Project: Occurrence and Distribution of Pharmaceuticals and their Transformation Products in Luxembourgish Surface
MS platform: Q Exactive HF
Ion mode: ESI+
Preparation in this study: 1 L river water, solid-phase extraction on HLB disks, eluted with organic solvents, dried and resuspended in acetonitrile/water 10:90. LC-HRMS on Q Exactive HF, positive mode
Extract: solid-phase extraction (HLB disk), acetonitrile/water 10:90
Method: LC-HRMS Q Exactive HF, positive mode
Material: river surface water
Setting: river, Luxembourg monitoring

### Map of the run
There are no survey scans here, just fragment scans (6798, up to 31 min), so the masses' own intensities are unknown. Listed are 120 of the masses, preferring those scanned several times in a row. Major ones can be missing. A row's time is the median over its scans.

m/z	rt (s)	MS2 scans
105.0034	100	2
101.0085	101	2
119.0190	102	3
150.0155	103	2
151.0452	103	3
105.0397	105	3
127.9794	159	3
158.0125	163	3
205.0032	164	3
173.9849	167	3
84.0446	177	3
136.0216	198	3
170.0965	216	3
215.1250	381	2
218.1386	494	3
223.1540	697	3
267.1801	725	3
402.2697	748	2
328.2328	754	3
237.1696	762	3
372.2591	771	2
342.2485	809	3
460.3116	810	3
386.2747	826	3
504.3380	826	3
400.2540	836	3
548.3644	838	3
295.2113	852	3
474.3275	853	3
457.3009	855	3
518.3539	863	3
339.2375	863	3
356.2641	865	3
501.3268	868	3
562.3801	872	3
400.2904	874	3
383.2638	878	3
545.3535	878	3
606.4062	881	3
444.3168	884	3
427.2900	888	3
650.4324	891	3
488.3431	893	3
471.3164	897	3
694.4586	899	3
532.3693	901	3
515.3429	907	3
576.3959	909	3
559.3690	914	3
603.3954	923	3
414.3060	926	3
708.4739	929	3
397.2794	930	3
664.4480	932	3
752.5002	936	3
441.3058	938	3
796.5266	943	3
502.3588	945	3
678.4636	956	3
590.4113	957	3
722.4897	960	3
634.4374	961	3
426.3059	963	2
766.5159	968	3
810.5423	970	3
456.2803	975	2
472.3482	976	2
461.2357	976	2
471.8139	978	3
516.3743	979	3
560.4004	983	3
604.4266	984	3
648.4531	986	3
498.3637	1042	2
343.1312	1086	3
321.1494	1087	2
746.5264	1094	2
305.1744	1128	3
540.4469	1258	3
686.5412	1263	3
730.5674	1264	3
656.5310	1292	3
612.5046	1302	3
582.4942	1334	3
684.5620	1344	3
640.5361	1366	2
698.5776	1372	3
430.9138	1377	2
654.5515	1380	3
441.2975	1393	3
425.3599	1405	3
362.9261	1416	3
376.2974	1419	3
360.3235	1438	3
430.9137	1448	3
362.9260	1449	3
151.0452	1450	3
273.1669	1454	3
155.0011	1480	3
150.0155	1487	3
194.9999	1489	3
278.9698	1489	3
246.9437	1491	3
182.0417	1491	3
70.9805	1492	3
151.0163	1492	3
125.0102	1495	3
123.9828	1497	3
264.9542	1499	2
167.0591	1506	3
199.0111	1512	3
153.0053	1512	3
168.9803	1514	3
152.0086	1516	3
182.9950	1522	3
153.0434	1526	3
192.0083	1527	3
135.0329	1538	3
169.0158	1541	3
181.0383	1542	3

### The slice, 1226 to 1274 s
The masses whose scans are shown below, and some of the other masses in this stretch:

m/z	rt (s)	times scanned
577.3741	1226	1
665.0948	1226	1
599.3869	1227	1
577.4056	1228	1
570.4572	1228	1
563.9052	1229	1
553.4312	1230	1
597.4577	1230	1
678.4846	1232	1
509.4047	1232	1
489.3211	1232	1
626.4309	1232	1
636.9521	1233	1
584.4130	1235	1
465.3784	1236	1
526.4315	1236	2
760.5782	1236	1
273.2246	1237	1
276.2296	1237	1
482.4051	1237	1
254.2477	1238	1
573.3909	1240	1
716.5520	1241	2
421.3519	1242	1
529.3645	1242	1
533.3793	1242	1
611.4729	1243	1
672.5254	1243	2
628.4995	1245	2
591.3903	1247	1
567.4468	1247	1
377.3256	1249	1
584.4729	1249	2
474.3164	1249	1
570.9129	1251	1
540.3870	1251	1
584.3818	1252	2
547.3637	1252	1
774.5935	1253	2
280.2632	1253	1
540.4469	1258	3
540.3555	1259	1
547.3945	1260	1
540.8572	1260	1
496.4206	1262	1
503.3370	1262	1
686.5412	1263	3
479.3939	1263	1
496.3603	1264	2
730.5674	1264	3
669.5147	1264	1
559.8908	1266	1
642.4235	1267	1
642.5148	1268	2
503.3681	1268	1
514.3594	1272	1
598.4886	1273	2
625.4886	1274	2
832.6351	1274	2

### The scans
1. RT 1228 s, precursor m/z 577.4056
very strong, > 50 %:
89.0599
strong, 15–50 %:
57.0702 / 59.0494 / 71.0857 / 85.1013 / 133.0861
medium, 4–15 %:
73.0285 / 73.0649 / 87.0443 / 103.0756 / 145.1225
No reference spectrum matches. Tentative formulas, best first: C29H57N2O9+ 0.50. By mass alone: 103.0756 C5H11O2+, 89.0599 C4H9O2+, 87.0443 C4H7O2+, 85.1013 C6H13+, 73.0285 C3H5O2+, 71.0857 C5H11+, 59.0494 C3H7O+, 57.0702 C4H9+.

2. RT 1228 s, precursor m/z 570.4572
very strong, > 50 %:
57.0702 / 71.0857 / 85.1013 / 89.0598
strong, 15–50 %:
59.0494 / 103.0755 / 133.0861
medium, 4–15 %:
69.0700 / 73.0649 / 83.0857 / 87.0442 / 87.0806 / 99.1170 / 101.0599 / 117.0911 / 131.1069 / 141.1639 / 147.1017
[M+NH4]+ of C29H60O9; a weak lead is CCCCCCCCCCCCCOCCOCCOCCOCCOCCOCCOCCOCCO or something close to it. (p = 0.50).
Peaks: 57.0702 C4H9+ | 59.0494 C3H7O+ | 69.0700 C5H9+ | 71.0857 C5H11+ | 73.0649 C4H9O+ | 83.0857 C6H11+ | 85.1013 C6H13+ | 87.0442 C4H7O2+ | 87.0806 C5H11O+ | 89.0598 C4H9O2+ | 99.1170 C7H15+ | 101.0599 C5H9O2+ | 103.0755 C5H11O2+ | 117.0911 C6H13O2+ | 131.1069 C7H15O2+ | 133.0861 C6H13O3+ | 141.1639 C10H21+ | 147.1017 C7H15O3+

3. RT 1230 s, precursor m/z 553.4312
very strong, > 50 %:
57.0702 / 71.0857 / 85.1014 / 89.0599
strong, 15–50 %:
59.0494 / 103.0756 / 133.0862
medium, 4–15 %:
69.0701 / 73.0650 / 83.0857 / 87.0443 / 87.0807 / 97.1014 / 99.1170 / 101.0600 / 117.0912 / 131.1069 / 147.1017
Comes out with scan 2, and together they fit one molecule, C29H60O9, as [M+NH4]+ there and [M+H]+ here. The ion is then C29H61O9+.
Possible structures for C29H60O9 [M+H]+ (probability): CCCCCCCCCCCCCOCCOCCOCCOCCOCCOCCOCCOCCO (0.27) | CCCCCCC(C)CCCCCOCCOCCOCCOCCOCCOCCOCCOCCO (in silico) (0.03) | other (0.70)
Peaks: 57.0702 C4H9+ | 59.0494 C3H7O+ | 69.0701 C5H9+ | 71.0857 C5H11+ | 73.0650 C4H9O+ | 83.0857 C6H11+ | 85.1014 C6H13+ | 87.0443 C4H7O2+ | 87.0807 C5H11O+ | 89.0599 C4H9O2+ | 97.1014 C7H13+ | 99.1170 C7H15+ | 101.0600 C5H9O2+ | 103.0756 C5H11O2+ | 117.0912 C6H13O2+ | 131.1069 C7H15O2+ | 133.0862 C6H13O3+ | 147.1017 C7H15O3+

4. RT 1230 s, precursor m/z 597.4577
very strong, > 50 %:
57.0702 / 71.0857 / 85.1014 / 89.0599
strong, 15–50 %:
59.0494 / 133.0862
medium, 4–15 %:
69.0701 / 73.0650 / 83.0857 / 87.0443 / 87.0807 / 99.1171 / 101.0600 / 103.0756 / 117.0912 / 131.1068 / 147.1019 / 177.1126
Composition C31H65O10+; not identified further. (p = 0.99). Class: Organooxygen compounds.
Peaks: 57.0702 C4H9+ | 59.0494 C3H7O+ | 69.0701 C5H9+ | 71.0857 C5H11+ | 73.0650 C4H9O+ | 83.0857 C6H11+ | 85.1014 C6H13+ | 87.0443 C4H7O2+ | 87.0807 C5H11O+ | 89.0599 C4H9O2+ | 99.1171 C7H15+ | 101.0600 C5H9O2+ | 103.0756 C5H11O2+ | 117.0912 C6H13O2+ | 131.1068 C7H15O2+ | 133.0862 C6H13O3+ | 147.1019 C7H15O3+ | 177.1126 C8H17O4+

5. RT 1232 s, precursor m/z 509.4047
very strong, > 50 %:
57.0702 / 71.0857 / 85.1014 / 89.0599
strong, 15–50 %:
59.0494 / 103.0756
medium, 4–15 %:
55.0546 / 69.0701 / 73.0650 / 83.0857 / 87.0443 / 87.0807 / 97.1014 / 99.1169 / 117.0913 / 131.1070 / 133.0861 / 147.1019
C27H57O8+; most likely C27H56O8 as [M+H]+. No structure assigned. (p = 0.95).
Peaks: 55.0546 C4H7+ | 57.0702 C4H9+ | 59.0494 C3H7O+ | 69.0701 C5H9+ | 71.0857 C5H11+ | 73.0650 C4H9O+ | 83.0857 C6H11+ | 85.1014 C6H13+ | 87.0443 C4H7O2+ | 87.0807 C5H11O+ | 97.1014 C7H13+ | 99.1169 C7H15+ | 103.0756 C5H11O2+ | 117.0913 C6H13O2+ | 131.1070 C7H15O2+ | 147.1019 C7H15O3+

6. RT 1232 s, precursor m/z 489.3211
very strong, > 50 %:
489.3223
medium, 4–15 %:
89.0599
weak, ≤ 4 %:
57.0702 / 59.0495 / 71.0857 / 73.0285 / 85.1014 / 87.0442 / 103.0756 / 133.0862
Best ion formula, uncertain: C29H45O6+. The call may need more than this one scan. (p = 0.65).
Possible structures for C29H44O6 [M+H]+ (probability): CC1(C)CCC2(C(=O)O)CCC3=C(CCC4C3(C)CCC3C4(C)CC(O)C(O)C3(C)C(=O)O)C2C1 (0.18) | other (0.82)
Peaks: 57.0702 C4H9+ | 59.0495 C3H7O+ | 71.0857 C5H11+ | 73.0285 C3H5O2+ | 85.1014 C6H13+ | 87.0442 C4H7O2+ | 103.0756 C5H11O2+ | 489.3223 C29H45O6+ (precursor)

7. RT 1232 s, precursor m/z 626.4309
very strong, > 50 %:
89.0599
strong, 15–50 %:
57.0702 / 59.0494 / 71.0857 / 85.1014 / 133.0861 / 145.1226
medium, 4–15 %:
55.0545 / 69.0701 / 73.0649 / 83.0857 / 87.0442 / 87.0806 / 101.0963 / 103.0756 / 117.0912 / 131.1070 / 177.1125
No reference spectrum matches. No formula scored well. By mass alone: 145.1226 C8H17O2+, 131.1070 C7H15O2+, 103.0756 C5H11O2+, 101.0963 C6H13O+, 89.0599 C4H9O2+, 87.0806 C5H11O+, 87.0442 C4H7O2+, 85.1014 C6H13+, 83.0857 C6H11+, 71.0857 C5H11+, 69.0701 C5H9+, 59.0494 C3H7O+, 57.0702 C4H9+, 55.0545 C4H7+.

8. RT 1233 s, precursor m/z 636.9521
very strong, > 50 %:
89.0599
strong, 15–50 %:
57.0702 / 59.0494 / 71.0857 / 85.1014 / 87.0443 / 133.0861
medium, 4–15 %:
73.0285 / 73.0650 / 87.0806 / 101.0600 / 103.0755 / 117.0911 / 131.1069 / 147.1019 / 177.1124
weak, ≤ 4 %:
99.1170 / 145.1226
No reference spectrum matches. No formula scored well. By mass alone: 147.1019 C7H15O3+, 101.0600 C5H9O2+, 89.0599 C4H9O2+, 87.0443 C4H7O2+, 85.1014 C6H13+, 73.0650 C4H9O+, 71.0857 C5H11+, 59.0494 C3H7O+, 57.0702 C4H9+.

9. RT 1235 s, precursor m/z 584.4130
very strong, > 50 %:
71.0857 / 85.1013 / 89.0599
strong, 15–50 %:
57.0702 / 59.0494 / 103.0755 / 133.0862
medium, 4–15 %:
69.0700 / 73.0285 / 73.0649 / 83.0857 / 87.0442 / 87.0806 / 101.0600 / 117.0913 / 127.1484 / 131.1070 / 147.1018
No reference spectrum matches. Tentative formulas, best first: C32H58NO8+ 0.20. By mass alone: 133.0862 C6H13O3+, 131.1070 C7H15O2+, 127.1484 C9H19+, 101.0600 C5H9O2+, 89.0599 C4H9O2+, 87.0442 C4H7O2+, 85.1013 C6H13+, 83.0857 C6H11+, 73.0649 C4H9O+, 73.0285 C3H5O2+, 71.0857 C5H11+, 69.0700 C5H9+, 59.0494 C3H7O+, 57.0702 C4H9+.

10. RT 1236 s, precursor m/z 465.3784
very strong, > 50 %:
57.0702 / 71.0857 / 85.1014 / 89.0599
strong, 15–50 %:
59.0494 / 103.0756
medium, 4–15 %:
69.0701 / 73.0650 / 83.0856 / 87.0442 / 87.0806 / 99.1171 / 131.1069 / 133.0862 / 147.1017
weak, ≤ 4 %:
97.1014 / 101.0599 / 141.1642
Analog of Laureth-5 (CCCCCCCCCCCCOCCOCCOCCOCCOCCO); mass difference +58.0419, +C3H6O. 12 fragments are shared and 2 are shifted. So [M+H]+ of C25H52O7. The link is tentative.
Peaks: 57.0702 C4H9+ | 69.0701 C5H9+ | 71.0857 C5H11+ | 73.0650 C4H9O+ | 83.0856 C6H11+ | 85.1014 C6H13+ | 87.0442 C4H7O2+ | 97.1014 C7H13+ | 99.1171 C7H15+ | 103.0756 C5H11O2+ | 131.1069 C7H15O2+ | 147.1017 C7H15O3+

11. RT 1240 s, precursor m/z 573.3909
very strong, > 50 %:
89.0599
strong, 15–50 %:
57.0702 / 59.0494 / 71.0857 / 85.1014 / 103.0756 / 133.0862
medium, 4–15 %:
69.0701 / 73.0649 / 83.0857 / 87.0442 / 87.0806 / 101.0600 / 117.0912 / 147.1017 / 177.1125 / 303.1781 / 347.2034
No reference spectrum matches. No formula scored well. By mass alone: 103.0756 C5H11O2+, 101.0600 C5H9O2+, 89.0599 C4H9O2+, 87.0806 C5H11O+, 87.0442 C4H7O2+, 85.1014 C6H13+, 83.0857 C6H11+, 73.0649 C4H9O+, 71.0857 C5H11+, 69.0701 C5H9+, 59.0494 C3H7O+, 57.0702 C4H9+.

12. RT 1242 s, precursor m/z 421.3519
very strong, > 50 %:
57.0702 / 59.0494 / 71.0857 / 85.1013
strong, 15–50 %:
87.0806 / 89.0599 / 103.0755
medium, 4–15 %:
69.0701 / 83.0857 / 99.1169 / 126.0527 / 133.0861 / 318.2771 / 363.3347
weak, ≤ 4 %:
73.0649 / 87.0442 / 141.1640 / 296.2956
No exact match. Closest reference: Laureth-5, CCCCCCCCCCCCOCCOCCOCCOCCOCCO ([M+H]+ 407.3367), shifted by +14.0157 (+CH2). 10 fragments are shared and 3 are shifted. That gives C23H48O6 ([M+H]+). The scaffold is a hypothesis.
Peaks: 57.0702 C4H9+ | 59.0494 C3H7O+ | 69.0701 C5H9+ | 71.0857 C5H11+ | 73.0649 C4H9O+ | 83.0857 C6H11+ | 85.1013 C6H13+ | 87.0442 C4H7O2+ | 87.0806 C5H11O+ | 99.1169 C7H15+ | 103.0755 C5H11O2+

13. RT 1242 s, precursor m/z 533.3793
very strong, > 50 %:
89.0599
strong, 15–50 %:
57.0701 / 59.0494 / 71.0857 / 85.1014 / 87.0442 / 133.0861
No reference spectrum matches. Tentative formulas, best first: C27H53N2O8+ 0.49. By mass alone: 89.0599 C4H9O2+, 87.0442 C4H7O2+, 85.1014 C6H13+, 71.0857 C5H11+, 59.0494 C3H7O+, 57.0701 C4H9+.

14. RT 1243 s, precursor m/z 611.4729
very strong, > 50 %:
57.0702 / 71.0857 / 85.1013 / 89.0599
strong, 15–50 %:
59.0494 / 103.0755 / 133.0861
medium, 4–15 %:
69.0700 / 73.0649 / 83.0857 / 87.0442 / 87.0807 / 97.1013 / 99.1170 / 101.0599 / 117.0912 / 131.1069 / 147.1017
[M+H]+ of C32H66O10; a weak lead is CCCCCCCCCCCCCCOCCOCCOCCOCCOCCOCCOCCOCCOCCO or something close to it. (p = 0.53).
Peaks: 57.0702 C4H9+ | 59.0494 C3H7O+ | 69.0700 C5H9+ | 71.0857 C5H11+ | 73.0649 C4H9O+ | 83.0857 C6H11+ | 85.1013 C6H13+ | 87.0442 C4H7O2+ | 87.0807 C5H11O+ | 89.0599 C4H9O2+ | 97.1013 C7H13+ | 99.1170 C7H15+ | 101.0599 C5H9O2+ | 103.0755 C5H11O2+ | 117.0912 C6H13O2+ | 131.1069 C7H15O2+ | 133.0861 C6H13O3+ | 147.1017 C7H15O3+

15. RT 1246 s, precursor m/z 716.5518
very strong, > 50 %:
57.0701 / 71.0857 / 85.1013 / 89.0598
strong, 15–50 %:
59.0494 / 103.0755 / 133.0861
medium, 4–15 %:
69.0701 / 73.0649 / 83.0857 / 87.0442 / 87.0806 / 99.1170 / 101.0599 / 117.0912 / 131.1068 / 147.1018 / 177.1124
C36H78NO12+; most likely C36H74O12 as [M+NH4]+. No structure assigned. (p = 0.83).
Possible structures for C36H74O12 [M+NH4]+ (probability): CCCCCCCCCCOCC(C)OCC(C)OCC(C)OCC(C)OCCOCCOCCOCCOCCOCCOCCO (in silico) (0.16) | other (0.84)
Peaks: 57.0701 C4H9+ | 59.0494 C3H7O+ | 69.0701 C5H9+ | 71.0857 C5H11+ | 73.0649 C4H9O+ | 83.0857 C6H11+ | 85.1013 C6H13+ | 87.0442 C4H7O2+ | 87.0806 C5H11O+ | 89.0598 C4H9O2+ | 99.1170 C7H15+ | 101.0599 C5H9O2+ | 103.0755 C5H11O2+ | 117.0912 C6H13O2+ | 131.1068 C7H15O2+ | 133.0861 C6H13O3+ | 147.1018 C7H15O3+ | 177.1124 C8H17O4+

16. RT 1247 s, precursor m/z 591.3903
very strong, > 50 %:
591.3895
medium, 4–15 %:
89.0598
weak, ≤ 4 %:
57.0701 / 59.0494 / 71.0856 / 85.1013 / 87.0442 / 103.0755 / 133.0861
Best ion formula, uncertain: C29H60KO9+. Another ion of the same compound would help confirm this. (p = 0.73).
Peaks: 57.0701 C4H9+ | 59.0494 C3H7O+ | 71.0856 C5H11+ | 85.1013 C6H13+ | 87.0442 C4H7O2+ | 89.0598 C4H9O2+ | 103.0755 C5H11O2+ | 133.0861 C6H13O3+ | 591.3895 C29H60KO9+ (precursor)

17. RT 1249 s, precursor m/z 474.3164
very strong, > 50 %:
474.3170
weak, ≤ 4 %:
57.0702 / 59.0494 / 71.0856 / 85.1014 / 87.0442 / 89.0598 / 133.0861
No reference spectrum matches. No formula scored well. By mass alone: 89.0598 C4H9O2+, 87.0442 C4H7O2+, 85.1014 C6H13+, 71.0856 C5H11+, 59.0494 C3H7O+, 57.0702 C4H9+.

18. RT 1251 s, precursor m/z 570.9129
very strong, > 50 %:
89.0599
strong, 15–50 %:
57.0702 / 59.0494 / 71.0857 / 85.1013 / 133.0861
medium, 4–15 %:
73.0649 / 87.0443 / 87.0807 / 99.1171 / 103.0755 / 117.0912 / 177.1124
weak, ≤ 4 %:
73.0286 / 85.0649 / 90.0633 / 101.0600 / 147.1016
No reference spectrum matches. No formula scored well. By mass alone: 99.1171 C7H15+, 89.0599 C4H9O2+, 87.0443 C4H7O2+, 85.1013 C6H13+, 71.0857 C5H11+, 59.0494 C3H7O+, 57.0702 C4H9+.

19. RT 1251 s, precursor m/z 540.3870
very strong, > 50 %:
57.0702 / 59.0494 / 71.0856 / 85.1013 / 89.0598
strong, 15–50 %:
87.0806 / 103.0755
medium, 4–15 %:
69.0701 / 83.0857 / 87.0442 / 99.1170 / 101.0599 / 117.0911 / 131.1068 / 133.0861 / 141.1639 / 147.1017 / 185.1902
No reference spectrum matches. Tentative formulas, best first: C30H54NO7+ 0.27. By mass alone: 141.1639 C10H21+, 99.1170 C7H15+, 89.0598 C4H9O2+, 87.0442 C4H7O2+, 85.1013 C6H13+, 83.0857 C6H11+, 71.0856 C5H11+, 69.0701 C5H9+, 59.0494 C3H7O+, 57.0702 C4H9+.

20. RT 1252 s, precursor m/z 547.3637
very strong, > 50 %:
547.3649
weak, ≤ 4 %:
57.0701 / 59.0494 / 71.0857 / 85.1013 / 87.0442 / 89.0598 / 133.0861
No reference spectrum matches. Tentative formulas, best first: C32H51O7+ 0.86. The first would be C32H50O7 as [M+H]+. If C32H51O7+: fragments: 87.0442 C4H7O2+, 85.1013 C6H13+, 71.0857 C5H11+, 59.0494 C3H7O+, 57.0701 C4H9+.

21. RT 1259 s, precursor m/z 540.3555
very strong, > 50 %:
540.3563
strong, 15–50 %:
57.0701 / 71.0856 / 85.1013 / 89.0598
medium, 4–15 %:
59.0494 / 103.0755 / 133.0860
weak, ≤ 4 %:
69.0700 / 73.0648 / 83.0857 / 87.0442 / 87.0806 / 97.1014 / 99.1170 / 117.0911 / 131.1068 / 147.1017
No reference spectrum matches. Tentative formulas, best first: C29H50NO8+ 0.19. By mass alone: 99.1170 C7H15+, 97.1014 C7H13+, 89.0598 C4H9O2+, 87.0442 C4H7O2+, 85.1013 C6H13+, 83.0857 C6H11+, 71.0856 C5H11+, 69.0700 C5H9+, 59.0494 C3H7O+, 57.0701 C4H9+.

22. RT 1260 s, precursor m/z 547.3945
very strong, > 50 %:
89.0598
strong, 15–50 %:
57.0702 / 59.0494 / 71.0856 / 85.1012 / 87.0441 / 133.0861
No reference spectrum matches. Tentative formulas, best first: C28H55N2O8+ 0.44. By mass alone: 89.0598 C4H9O2+, 87.0441 C4H7O2+, 85.1012 C6H13+, 71.0856 C5H11+, 59.0494 C3H7O+, 57.0702 C4H9+.

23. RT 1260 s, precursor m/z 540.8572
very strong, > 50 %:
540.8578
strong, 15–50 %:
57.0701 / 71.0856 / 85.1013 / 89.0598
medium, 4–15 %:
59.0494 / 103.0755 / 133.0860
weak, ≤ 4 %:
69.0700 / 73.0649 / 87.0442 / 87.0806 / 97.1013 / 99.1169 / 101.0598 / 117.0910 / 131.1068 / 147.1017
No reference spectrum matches. No formula scored well. By mass alone: 99.1169 C7H15+, 97.1013 C7H13+, 89.0598 C4H9O2+, 87.0442 C4H7O2+, 85.1013 C6H13+, 71.0856 C5H11+, 69.0700 C5H9+, 59.0494 C3H7O+, 57.0701 C4H9+.

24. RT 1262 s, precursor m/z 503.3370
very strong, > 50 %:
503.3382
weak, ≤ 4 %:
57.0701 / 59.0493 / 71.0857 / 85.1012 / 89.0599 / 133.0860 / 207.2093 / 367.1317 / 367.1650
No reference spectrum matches. No formula scored well. By mass alone: 89.0599 C4H9O2+, 85.1012 C6H13+, 71.0857 C5H11+, 59.0493 C3H7O+, 57.0701 C4H9+.

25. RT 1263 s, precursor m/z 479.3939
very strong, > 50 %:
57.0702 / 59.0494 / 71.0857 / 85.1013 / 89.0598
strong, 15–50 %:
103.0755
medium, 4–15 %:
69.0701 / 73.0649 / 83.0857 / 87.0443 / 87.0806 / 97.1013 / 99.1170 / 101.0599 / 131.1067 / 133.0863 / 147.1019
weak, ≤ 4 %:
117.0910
[M+H]+ of C26H54O7; a weak lead is 3,6,9,12,15,18-Hexaoxadotriacontan-1-ol, CCCCCCCCCCCCCCOCCOCCOCCOCCOCCOCCO or something close to it. (p = 0.63).
Peaks: 57.0702 C4H9+ | 59.0494 C3H7O+ | 69.0701 C5H9+ | 71.0857 C5H11+ | 73.0649 C4H9O+ | 83.0857 C6H11+ | 85.1013 C6H13+ | 87.0443 C4H7O2+ | 87.0806 C5H11O+ | 97.1013 C7H13+ | 99.1170 C7H15+ | 101.0599 C5H9O2+ | 103.0755 C5H11O2+ | 131.1067 C7H15O2+ | 147.1019 C7H15O3+

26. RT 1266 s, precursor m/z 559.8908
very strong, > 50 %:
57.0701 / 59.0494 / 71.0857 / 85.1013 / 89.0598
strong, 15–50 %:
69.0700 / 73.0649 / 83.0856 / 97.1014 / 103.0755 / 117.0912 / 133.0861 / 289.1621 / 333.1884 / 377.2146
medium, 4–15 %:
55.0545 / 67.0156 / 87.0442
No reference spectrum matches. No formula scored well. By mass alone: 97.1014 C7H13+, 89.0598 C4H9O2+, 87.0442 C4H7O2+, 85.1013 C6H13+, 83.0856 C6H11+, 71.0857 C5H11+, 69.0700 C5H9+, 59.0494 C3H7O+, 57.0701 C4H9+, 55.0545 C4H7+.

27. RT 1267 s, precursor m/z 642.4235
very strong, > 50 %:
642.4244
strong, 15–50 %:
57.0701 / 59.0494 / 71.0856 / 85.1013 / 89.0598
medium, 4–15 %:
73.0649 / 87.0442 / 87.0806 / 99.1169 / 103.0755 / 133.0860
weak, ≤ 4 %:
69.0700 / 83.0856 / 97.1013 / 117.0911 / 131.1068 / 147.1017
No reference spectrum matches. Tentative formulas, best first: C34H60NO10+ 0.26. By mass alone: 99.1169 C7H15+, 97.1013 C7H13+, 89.0598 C4H9O2+, 87.0442 C4H7O2+, 85.1013 C6H13+, 83.0856 C6H11+, 71.0856 C5H11+, 69.0700 C5H9+, 59.0494 C3H7O+, 57.0701 C4H9+.

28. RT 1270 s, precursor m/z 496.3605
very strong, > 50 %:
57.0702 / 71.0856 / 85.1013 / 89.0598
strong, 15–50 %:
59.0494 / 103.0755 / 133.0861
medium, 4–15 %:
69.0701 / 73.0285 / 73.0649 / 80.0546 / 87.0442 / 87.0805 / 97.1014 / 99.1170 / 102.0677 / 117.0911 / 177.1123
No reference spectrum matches. Tentative formulas, best first: C26H51NNaO6+ 0.11. By mass alone: 103.0755 C5H11O2+, 99.1170 C7H15+, 97.1014 C7H13+, 89.0598 C4H9O2+, 87.0442 C4H7O2+, 85.1013 C6H13+, 73.0285 C3H5O2+, 71.0856 C5H11+, 69.0701 C5H9+, 59.0494 C3H7O+, 57.0702 C4H9+.

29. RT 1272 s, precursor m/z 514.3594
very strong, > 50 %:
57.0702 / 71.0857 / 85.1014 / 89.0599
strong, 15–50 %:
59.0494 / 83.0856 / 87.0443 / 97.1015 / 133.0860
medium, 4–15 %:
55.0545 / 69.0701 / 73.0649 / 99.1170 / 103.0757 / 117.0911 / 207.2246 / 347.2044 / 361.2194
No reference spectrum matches. Tentative formulas, best first: C24H52NO10+ 0.36. By mass alone: 103.0757 C5H11O2+, 99.1170 C7H15+, 97.1015 C7H13+, 89.0599 C4H9O2+, 87.0443 C4H7O2+, 85.1014 C6H13+, 83.0856 C6H11+, 73.0649 C4H9O+, 71.0857 C5H11+, 69.0701 C5H9+, 59.0494 C3H7O+, 57.0702 C4H9+, 55.0545 C4H7+.

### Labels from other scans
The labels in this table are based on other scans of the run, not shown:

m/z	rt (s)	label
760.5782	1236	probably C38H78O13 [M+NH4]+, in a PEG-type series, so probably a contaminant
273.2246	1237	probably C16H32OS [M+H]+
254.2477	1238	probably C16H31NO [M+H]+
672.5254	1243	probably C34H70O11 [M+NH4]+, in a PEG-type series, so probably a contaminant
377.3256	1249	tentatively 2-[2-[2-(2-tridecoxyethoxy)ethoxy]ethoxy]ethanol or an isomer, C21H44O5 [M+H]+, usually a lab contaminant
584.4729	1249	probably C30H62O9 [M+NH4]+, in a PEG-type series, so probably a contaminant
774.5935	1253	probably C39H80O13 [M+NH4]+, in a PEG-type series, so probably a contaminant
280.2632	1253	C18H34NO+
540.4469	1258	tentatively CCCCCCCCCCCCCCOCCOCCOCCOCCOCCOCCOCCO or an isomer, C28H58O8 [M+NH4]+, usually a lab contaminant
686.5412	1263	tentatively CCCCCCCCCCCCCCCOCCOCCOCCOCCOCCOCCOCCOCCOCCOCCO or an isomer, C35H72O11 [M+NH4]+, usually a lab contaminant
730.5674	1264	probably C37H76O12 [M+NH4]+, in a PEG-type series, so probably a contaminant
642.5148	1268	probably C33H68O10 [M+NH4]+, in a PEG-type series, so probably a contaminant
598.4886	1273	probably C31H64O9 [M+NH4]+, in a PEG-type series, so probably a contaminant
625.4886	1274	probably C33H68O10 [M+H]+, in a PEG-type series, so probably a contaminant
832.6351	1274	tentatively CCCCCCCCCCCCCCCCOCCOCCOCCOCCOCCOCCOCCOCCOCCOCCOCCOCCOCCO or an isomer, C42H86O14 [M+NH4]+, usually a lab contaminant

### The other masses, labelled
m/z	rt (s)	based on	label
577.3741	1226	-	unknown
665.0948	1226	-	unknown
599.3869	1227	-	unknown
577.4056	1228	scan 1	unknown
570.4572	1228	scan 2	tentatively CCCCCCCCCCCCCOCCOCCOCCOCCOCCOCCOCCOCCO or an isomer, C29H60O9 [M+NH4]+, usually a lab contaminant
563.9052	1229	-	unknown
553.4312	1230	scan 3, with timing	probably [M+H]+ of the molecule that gives 570.4572 (tentatively CCCCCCCCCCCCCOCCOCCOCCOCCOCCOCCOCCOCCO or an isomer), usually a lab contaminant
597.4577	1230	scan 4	C31H65O10+, in a PEG-type series, so probably a contaminant
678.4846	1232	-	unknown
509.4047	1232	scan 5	probably C27H56O8 [M+H]+, in a PEG-type series, so probably a contaminant
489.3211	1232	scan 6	tentatively C29H45O6+
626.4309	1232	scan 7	unknown
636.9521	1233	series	likely a PEG-type polymer or detergent, one of a series with steps of C2H4O
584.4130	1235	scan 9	unknown
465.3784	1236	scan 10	probably C25H52O7 [M+H]+, in a PEG-type series, so probably a contaminant
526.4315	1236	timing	probably [M+NH4]+ of the molecule that gives 509.4047 (C27H56O8), in a PEG-type series, so probably a contaminant
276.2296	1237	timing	probably [M+Na]+ of the molecule that gives 254.2477 (C16H31NO)
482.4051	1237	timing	probably [M+NH4]+ of the molecule that gives 465.3784 (C25H52O7), in a PEG-type series, so probably a contaminant
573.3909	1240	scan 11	unknown
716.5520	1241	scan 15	probably C36H74O12 [M+NH4]+, in a PEG-type series, so probably a contaminant
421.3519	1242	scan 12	probably C23H48O6 [M+H]+, in a PEG-type series, so probably a contaminant
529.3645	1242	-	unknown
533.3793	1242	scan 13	unknown
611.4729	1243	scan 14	tentatively CCCCCCCCCCCCCCOCCOCCOCCOCCOCCOCCOCCOCCOCCO or an isomer, C32H66O10 [M+H]+, usually a lab contaminant
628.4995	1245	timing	probably [M+NH4]+ of the molecule that gives 611.4729 (tentatively CCCCCCCCCCCCCCOCCOCCOCCOCCOCCOCCOCCOCCOCCO or an isomer), usually a lab contaminant
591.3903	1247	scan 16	tentatively C29H60KO9+
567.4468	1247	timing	probably [M+H]+ of the molecule that gives 584.4729 (C30H62O9), in a PEG-type series, so probably a contaminant
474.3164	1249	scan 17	unknown
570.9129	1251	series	likely a PEG-type polymer or detergent, one of a series with steps of C2H4O
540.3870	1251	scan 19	unknown
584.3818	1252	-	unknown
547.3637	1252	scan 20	unknown
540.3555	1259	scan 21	unknown
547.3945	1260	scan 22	unknown
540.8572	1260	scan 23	unknown
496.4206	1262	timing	probably [M+NH4]+ of the molecule that gives 479.3939 (tentatively 3,6,9,12,15,18-Hexaoxadotriacontan-1-ol or an isomer), usually a lab contaminant
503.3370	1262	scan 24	unknown
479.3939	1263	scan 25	tentatively 3,6,9,12,15,18-Hexaoxadotriacontan-1-ol or an isomer, C26H54O7 [M+H]+, usually a lab contaminant
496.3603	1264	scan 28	unknown
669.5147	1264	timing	probably [M+H]+ of the molecule that gives 686.5412 (C35H72O11), usually a lab contaminant
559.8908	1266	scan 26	unknown
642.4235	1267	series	likely a PEG-type polymer or detergent, one of a series with steps of C2H4O
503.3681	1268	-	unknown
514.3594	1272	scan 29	unknown

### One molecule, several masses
- At 1228 s, 2 masses probably come from one molecule, tentatively CCCCCCCCCCCCCOCCOCCOCCOCCOCCOCCOCCOCCO or an isomer (C29H60O9), usually a lab contaminant: 570.4572 [M+NH4]+ and 553.4312 [M+H]+.
- At 1232 s, 2 masses probably come from one molecule, C27H56O8, in a PEG-type series, so probably a contaminant: 509.4047 [M+H]+ and 526.4315 [M+NH4]+.
- At 1236 s, 2 masses probably come from one molecule, C25H52O7, in a PEG-type series, so probably a contaminant: 465.3784 [M+H]+ and 482.4051 [M+NH4]+.
- At 1238 s, 2 masses probably come from one molecule, C16H31NO: 254.2477 [M+H]+ and 276.2296 [M+Na]+.
- At 1243 s, 2 masses probably come from one molecule, tentatively CCCCCCCCCCCCCCOCCOCCOCCOCCOCCOCCOCCOCCOCCO or an isomer (C32H66O10), usually a lab contaminant: 611.4729 [M+H]+ and 628.4995 [M+NH4]+.
- At 1249 s, 2 masses probably come from one molecule, C30H62O9, in a PEG-type series, so probably a contaminant: 584.4729 [M+NH4]+ and 567.4468 [M+H]+.
- At 1263 s, 2 masses probably come from one molecule, tentatively CCCCCCCCCCCCCCCOCCOCCOCCOCCOCCOCCOCCOCCOCCOCCO or an isomer (C35H72O11), usually a lab contaminant: 686.5412 [M+NH4]+ and 669.5147 [M+H]+.
- At 1263 s, 2 masses probably come from one molecule, tentatively 3,6,9,12,15,18-Hexaoxadotriacontan-1-ol or an isomer (C26H54O7), usually a lab contaminant: 479.3939 [M+H]+ and 496.4206 [M+NH4]+.